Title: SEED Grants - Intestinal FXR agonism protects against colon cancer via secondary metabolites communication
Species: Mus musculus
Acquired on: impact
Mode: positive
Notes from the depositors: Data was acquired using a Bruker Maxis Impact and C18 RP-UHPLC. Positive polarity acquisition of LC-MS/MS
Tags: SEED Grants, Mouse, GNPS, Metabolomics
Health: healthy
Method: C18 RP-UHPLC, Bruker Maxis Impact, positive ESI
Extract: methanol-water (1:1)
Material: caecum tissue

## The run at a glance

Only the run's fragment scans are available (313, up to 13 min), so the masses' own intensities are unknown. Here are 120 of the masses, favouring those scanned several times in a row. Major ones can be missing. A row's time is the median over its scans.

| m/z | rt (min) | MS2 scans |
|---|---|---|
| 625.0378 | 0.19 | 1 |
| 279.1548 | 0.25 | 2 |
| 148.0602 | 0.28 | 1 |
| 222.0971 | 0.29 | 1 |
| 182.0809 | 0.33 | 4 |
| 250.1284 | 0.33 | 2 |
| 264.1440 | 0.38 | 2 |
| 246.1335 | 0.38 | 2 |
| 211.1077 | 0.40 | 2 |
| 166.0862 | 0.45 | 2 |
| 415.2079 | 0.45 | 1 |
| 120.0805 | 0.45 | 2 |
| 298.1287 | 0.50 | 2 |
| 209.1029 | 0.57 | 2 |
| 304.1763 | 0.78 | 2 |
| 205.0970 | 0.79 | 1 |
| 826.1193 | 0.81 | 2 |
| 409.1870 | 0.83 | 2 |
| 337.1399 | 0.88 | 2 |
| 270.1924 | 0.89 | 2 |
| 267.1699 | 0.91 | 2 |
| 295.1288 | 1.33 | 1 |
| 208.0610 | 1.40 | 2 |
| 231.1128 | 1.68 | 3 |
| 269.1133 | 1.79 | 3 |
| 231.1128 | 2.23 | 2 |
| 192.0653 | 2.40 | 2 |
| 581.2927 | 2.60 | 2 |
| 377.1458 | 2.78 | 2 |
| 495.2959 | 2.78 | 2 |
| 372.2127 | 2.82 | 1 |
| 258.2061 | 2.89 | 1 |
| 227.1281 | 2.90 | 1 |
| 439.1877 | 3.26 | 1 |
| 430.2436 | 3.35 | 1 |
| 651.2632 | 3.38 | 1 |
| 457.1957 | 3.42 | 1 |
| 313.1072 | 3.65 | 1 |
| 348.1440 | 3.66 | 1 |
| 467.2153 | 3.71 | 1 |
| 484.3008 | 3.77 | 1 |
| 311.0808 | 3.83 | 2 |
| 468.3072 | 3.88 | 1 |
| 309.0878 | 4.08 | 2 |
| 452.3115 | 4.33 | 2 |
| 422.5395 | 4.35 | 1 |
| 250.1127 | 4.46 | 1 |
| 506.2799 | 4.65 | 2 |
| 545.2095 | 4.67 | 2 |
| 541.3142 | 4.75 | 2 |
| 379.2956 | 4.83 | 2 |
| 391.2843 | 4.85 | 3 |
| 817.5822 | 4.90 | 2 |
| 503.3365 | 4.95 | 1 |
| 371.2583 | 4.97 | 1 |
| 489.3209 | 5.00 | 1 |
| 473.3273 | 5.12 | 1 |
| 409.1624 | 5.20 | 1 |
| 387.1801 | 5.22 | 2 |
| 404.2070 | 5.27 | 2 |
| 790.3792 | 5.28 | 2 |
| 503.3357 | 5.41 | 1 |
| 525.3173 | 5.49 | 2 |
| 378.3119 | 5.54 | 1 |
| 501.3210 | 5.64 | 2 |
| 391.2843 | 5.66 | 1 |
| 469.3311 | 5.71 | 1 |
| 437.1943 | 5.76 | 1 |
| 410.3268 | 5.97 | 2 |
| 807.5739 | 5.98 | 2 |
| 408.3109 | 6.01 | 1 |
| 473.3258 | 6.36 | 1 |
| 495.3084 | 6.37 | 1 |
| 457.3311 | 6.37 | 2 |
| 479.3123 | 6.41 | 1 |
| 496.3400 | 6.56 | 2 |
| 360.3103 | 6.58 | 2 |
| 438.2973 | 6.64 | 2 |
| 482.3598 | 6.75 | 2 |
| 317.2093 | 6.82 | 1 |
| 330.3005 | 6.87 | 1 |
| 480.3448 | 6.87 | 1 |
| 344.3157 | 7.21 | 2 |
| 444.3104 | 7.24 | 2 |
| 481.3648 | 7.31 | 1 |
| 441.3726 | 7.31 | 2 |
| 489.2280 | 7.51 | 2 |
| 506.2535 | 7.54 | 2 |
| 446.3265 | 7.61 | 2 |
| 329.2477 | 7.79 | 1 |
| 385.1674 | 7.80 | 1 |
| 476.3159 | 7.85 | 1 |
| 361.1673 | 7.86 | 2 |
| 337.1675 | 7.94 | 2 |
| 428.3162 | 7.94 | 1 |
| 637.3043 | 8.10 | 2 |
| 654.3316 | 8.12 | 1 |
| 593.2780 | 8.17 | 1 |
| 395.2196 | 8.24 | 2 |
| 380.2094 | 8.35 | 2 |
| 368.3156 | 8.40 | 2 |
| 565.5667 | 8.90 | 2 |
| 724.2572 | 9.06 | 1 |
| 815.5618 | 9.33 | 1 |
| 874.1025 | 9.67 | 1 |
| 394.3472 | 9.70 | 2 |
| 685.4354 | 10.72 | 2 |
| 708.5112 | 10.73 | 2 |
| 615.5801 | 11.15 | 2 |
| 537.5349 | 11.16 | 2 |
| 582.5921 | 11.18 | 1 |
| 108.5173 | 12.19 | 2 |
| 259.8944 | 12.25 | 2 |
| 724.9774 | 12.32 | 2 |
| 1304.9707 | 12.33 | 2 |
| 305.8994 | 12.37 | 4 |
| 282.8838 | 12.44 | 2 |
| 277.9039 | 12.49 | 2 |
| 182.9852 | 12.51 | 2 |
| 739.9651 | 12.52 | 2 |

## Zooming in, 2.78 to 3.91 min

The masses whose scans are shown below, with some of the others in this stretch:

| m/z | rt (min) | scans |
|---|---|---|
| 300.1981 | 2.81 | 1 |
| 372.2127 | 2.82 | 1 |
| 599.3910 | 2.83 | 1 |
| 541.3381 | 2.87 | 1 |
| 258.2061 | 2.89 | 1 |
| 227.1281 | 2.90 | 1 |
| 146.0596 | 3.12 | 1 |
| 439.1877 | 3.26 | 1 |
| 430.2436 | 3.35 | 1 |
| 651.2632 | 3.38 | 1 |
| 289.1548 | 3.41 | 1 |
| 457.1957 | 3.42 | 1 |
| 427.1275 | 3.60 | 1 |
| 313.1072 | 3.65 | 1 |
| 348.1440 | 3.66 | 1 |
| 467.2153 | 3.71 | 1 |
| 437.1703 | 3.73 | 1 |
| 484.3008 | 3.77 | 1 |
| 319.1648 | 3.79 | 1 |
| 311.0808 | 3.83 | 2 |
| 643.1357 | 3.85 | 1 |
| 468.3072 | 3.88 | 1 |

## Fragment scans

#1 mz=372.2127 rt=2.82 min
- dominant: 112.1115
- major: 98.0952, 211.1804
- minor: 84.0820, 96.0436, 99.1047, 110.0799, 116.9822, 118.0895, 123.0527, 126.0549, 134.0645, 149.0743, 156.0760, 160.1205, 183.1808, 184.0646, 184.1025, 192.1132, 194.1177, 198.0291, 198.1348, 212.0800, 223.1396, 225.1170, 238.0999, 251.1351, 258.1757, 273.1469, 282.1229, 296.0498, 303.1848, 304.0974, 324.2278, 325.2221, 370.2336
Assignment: By mass alone: 156.0760 C6H10N3O2+, 126.0549 C6H8NO2+, 112.1115 C7H14N+.

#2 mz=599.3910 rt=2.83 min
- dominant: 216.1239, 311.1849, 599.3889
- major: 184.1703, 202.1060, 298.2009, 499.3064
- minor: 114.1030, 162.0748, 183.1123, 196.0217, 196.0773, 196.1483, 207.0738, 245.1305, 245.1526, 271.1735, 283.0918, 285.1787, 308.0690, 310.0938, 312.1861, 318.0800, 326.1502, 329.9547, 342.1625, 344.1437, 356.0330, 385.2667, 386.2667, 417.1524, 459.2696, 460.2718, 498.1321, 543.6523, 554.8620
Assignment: No confident match or formula.

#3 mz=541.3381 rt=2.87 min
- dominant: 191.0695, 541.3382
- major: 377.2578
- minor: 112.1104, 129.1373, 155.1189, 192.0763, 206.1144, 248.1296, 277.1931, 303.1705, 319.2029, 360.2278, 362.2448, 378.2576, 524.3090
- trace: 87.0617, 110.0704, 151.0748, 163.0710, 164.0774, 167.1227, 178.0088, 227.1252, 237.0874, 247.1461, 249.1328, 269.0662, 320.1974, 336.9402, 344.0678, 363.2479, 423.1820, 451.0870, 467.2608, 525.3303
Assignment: Ion C30H45N4O5+, likely [M+H]+ of C30H44N4O5; structure open.
Fragment ions: 151.0748 C9H11O2+; 163.0710 C5H11N2O4+; 191.0695 C11H11O3+; 192.0763 C9H10N3O2+; 248.1296 C17H16N2+•; 303.1705 C17H23N2O3+; 319.2029 C21H25N3+•; 360.2278 C20H30N3O3+ (C10H15NO2 lost); 377.2578 C25H33N2O+ (C5H12N2O4 lost); 524.3090 C30H42N3O5+ (NH3 lost); 541.3382 C30H45N4O5+ (precursor)

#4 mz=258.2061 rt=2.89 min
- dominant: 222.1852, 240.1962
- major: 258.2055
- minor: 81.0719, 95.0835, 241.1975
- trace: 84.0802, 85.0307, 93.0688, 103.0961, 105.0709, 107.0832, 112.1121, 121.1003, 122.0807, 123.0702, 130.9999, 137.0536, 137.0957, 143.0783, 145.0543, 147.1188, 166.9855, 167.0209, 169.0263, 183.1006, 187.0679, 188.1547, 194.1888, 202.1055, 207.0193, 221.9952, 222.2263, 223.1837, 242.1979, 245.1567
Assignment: Ion C14H28NO3+, likely [M+H]+ of C14H27NO3; structure open. A better scan would help confirm this.
Fragment ions: 222.1852 C14H24NO+ (2 H2O lost); 240.1962 C14H26NO2+ (H2O lost); 258.2055 C14H28NO3+ (precursor)

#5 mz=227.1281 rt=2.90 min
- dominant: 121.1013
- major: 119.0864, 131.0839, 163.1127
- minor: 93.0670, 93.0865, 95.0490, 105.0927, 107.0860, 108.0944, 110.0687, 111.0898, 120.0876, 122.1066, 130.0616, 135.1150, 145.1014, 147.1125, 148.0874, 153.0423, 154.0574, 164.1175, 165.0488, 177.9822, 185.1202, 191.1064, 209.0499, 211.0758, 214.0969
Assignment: Ion formula C12H19O4+; adduct and structure open.

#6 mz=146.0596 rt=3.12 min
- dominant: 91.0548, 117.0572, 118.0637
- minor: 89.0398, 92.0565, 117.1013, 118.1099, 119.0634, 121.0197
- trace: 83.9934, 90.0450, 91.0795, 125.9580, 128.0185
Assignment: Ion formula C9H8NO+; adduct and structure open. Likely class: Indoles and derivatives. A better scan would help confirm this.
Fragment ions: 91.0548 C7H7+ (C2HNO lost); 117.0572 C8H7N+•

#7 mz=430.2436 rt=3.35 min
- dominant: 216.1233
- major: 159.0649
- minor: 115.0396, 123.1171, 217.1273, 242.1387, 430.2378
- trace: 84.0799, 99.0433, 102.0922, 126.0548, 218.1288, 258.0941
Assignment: [M+H]+ of C21H35NO8, probably COC(=O)CCC(=O)OCCN1C(C)(C)CC(OC(=O)CCC(=O)OC)CC1(C)C. Likely class: Carboxylic acids and derivatives.
Fragment ions: 99.0433 C5H7O2+; 115.0396 C5H7O3+; 123.1171 C9H15+; 159.0649 C7H11O4+; 216.1233 C10H18NO4+; 242.1387 C12H20NO4+ (C9H16O4 lost); 430.2378 C21H36NO8+ (precursor)
Possible structures for C21H35NO8 [M+H]+ (probability): 77% COC(=O)CCC(=O)OCCN1C(C)(C)CC(OC(=O)CCC(=O)OC)CC1(C)C; 23% something else

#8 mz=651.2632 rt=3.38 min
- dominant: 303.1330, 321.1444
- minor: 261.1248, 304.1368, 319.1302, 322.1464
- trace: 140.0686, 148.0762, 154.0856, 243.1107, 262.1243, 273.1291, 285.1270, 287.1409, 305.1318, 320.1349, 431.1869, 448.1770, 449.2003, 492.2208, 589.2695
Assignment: Best ion formula, uncertain: C33H39N4O10+.
Fragment ions: 148.0762 C9H10NO+; 261.1248 C17H15N3+•; 303.1330 C16H19N2O4+; 319.1302 C19H17N3O2+•; 321.1444 C16H21N2O5+

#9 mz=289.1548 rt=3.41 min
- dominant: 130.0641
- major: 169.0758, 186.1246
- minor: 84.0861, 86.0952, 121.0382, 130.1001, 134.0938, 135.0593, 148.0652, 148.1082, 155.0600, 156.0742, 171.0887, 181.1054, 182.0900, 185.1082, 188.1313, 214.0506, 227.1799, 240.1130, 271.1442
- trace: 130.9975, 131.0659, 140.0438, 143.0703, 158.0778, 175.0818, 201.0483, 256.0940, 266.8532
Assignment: Ion C16H21N2O3+, likely [M+H]+ of C16H20N2O3; structure open.
Fragment ions: 130.0641 C9H8N+ (C7H13NO3 lost); 143.0703 C7H11O3+ (C9H10N2 lost); 155.0600 C10H7N2+ (C6H14O3 lost); 169.0758 C11H9N2+ (C5H12O3 lost); 188.1313 C12H16N2+•; 271.1442 C16H19N2O2+ (H2O lost)
Possible structures for C16H20N2O3 [M+H]+ (probability): 4% Indole-3-acetyl-L-leucine, CC(C)CC(NC(=O)Cc1c[nH]c2ccccc12)C(=O)O; 4% 2-[(2-indol-1-ylacetyl)amino]-3-methylpentanoic acid, CCC(C)C(NC(=O)Cn1ccc2ccccc21)C(=O)O; 3% Indole-3-acetyl-L-isoleucine, CCC(C)C(NC(=O)Cc1c[nH]c2ccccc12)C(=O)O; 89% something else

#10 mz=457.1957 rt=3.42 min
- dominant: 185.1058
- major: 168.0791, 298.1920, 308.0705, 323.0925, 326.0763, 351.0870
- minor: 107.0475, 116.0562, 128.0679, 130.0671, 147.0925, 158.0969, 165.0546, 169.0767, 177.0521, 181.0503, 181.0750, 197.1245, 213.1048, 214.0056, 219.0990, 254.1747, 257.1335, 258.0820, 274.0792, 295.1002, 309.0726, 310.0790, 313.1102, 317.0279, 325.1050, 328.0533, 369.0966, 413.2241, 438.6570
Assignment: Best ion formula, uncertain: C24H29N2O7+. A better scan would help confirm this.

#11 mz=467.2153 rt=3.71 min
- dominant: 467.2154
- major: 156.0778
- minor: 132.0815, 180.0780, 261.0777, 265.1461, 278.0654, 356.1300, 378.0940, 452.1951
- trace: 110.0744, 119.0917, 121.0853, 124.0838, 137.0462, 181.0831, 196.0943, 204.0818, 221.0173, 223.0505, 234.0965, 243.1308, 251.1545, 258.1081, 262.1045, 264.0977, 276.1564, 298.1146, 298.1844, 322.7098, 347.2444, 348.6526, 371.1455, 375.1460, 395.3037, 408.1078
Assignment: [M+Na]+ of C24H32N2O6; best candidate, uncertain: JBIR-94, COc1cc(CCC(=O)NCCCCNC(=O)CCc2ccc(O)c(OC)c2)ccc1O. Likely class: Phenols. Another ion of the same compound would help confirm this.
Fragment ions: 121.0853 C5H13O3+; 132.0815 C9H10N+; 137.0462 C7H7NO2+•; 156.0778 C9H11NNa+; 180.0780 C11H11NNa+; 181.0831 C8H14NaO3+; 196.0943 C8H15NNaO3+; 221.0173 C7H6N2NaO5+; 234.0965 C9H16NO6+; 243.1308 C9H20N2NaO4+; 251.1545 C17H19N2+; 262.1045 C12H17NNaO4+; 264.0977 C14H16O5+•; 265.1461 C18H19NO+•; 276.1564 C14H23NNaO3+ (C10H9NO3 lost); 278.0654 C13H12NO6+ (C11H20NNa lost); 298.1146 C13H18N2O6+•; 371.1455 C19H24NaO6+ (C5H8N2 lost); 467.2154 C24H32N2NaO6+ (precursor)

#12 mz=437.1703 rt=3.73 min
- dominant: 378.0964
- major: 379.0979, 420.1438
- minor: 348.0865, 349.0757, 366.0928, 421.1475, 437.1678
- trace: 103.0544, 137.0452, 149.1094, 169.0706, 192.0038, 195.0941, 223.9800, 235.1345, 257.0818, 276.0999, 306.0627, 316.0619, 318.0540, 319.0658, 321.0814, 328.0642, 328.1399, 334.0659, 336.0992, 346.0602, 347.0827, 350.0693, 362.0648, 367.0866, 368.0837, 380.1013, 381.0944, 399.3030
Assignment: Ranked ion formulas (unconfirmed): C16H29N4O8S+ 0.24. Mass differences fit NH3 to 420.1438, C3H9N to 378.0964.

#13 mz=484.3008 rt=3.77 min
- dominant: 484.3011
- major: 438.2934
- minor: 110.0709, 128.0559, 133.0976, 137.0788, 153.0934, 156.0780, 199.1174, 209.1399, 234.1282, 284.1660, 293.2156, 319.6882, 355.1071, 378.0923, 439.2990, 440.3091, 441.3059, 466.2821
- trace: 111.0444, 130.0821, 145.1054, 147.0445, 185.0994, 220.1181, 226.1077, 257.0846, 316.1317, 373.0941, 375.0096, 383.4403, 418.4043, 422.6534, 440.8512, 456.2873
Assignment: Mass differences fit CO2 to 440.3091, CH2O2 to 438.2934. By mass alone: 111.0444 C6H7O2+, 110.0709 C5H8N3+.

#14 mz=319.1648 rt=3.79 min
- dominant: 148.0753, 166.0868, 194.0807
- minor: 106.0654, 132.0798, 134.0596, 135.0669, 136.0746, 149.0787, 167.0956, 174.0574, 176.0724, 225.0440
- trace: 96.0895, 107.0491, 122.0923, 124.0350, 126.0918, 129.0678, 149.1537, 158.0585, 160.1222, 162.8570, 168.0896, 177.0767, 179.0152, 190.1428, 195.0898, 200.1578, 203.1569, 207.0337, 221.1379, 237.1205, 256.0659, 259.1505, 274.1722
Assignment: Ion C17H23N2O4+, likely [M+H]+ of C17H22N2O4; structure open.
Fragment ions: 106.0654 C7H8N+; 107.0491 C7H7O+; 132.0798 C9H10N+ (C8H13NO4 lost); 134.0596 C8H8NO+ (C9H15NO3 lost); 135.0669 C8H9NO+•; 136.0746 C8H10NO+ (C9H13NO3 lost); 148.0753 C9H10NO+ (C8H13NO3 lost); 166.0868 C9H12NO2+ (C8H11NO2 lost); 194.0807 C10H12NO3+ (C7H11NO lost)

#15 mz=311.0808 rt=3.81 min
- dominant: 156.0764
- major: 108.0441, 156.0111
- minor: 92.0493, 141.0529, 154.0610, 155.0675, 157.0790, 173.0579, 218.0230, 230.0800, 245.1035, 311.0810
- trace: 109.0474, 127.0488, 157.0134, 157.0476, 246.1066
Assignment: [M+H]+ of C12H14N4O4S, probably Sulfadimethoxine, COc1cc(NS(=O)(=O)c2ccc(N)cc2)nc(OC)n1. Likely class: Benzene and substituted derivatives.
Fragment ions: 92.0493 C6H6N+; 108.0441 C6H6NO+; 154.0610 C6H8N3O2+ (C6H7NO2S lost); 156.0111 C6H6NO2S+ (C6H9N3O2 lost); 156.0764 C6H10N3O2+ (C6H5NO2S lost); 173.0579 C9H7N3O+•; 218.0230 C6H8N3O4S+ (C6H7N lost); 245.1035 C12H13N4O2+ (H2O2S lost); 311.0810 C12H15N4O4S+ (precursor)
Possible structures for C12H14N4O4S [M+H]+ (probability): 78% Sulfadimethoxine, COc1cc(NS(=O)(=O)c2ccc(N)cc2)nc(OC)n1; 9% sulphamoprine, COc1cc(OC)nc(NS(=O)(=O)c2ccc(N)cc2)n1; 5% Sulfadoxine, COc1ncnc(NS(=O)(=O)c2ccc(N)cc2)c1OC; 8% something else

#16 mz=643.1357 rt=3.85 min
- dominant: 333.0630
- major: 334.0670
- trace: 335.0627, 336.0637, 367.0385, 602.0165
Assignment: Elutes with scan 15, and together they fit one molecule, C12H14N4O4S, as [M+H]+ there and [2M+Na]+ here. That would make the ion C24H28N8NaO8S2+.

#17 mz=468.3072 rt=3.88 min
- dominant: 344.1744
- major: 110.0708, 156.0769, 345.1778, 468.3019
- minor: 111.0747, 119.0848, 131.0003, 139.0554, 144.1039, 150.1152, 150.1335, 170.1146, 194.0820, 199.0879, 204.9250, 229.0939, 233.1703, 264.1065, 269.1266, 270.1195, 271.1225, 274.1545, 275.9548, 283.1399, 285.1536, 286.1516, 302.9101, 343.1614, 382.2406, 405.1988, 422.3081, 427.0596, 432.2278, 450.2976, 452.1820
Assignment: Best ion formula, uncertain: C24H42N3O6+. A better scan would help confirm this. Much of the strong signal is not assigned to this ion.

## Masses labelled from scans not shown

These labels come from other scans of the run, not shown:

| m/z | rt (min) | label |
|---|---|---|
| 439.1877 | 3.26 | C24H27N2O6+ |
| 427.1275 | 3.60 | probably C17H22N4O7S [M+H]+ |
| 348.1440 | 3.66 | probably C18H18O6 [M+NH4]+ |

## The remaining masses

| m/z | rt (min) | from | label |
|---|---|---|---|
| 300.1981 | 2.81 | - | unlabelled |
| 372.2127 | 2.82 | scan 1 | unlabelled |
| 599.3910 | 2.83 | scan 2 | unlabelled |
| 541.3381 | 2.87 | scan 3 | probably C30H44N4O5 [M+H]+ |
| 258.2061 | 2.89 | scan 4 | probably C14H27NO3 [M+H]+ |
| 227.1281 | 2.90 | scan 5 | probably C12H19O4+ |
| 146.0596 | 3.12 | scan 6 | probably C9H8NO+ |
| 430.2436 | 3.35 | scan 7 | likely COC(=O)CCC(=O)OCCN1C(C)(C)CC(OC(=O)CCC(=O)OC)CC1(C)C, C21H35NO8 [M+H]+, usually a lab contaminant |
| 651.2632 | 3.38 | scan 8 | tentatively C33H39N4O10+ |
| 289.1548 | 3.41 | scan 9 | probably C16H20N2O3 [M+H]+ |
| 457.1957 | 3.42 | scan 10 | tentatively C24H29N2O7+ |
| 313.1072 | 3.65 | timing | probably [M+H-H2O]+ of the molecule that gives 348.1440 (C18H18O6) |
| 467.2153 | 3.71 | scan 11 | tentatively JBIR-94, C24H32N2O6 [M+Na]+ |
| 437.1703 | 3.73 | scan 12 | unlabelled |
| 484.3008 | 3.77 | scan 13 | unlabelled |
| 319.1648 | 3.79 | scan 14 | probably C17H22N2O4 [M+H]+ |
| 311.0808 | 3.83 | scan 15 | likely Sulfadimethoxine, C12H14N4O4S [M+H]+, often an added standard |
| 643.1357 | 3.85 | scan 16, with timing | probably [2M+Na]+ of the molecule that gives 311.0808 (likely Sulfadimethoxine), often an added standard |
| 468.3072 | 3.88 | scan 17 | tentatively C24H42N3O6+ (the spectrum may be mixed) |

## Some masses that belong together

- At 3.66 min, 2 masses probably come from one molecule, C18H18O6: 348.1440 [M+NH4]+ and 313.1072 [M+H-H2O]+.
- At 3.83 min, 2 masses probably come from one molecule, likely Sulfadimethoxine (C12H14N4O4S), often an added standard: 311.0808 [M+H]+ and 643.1357 [2M+Na]+.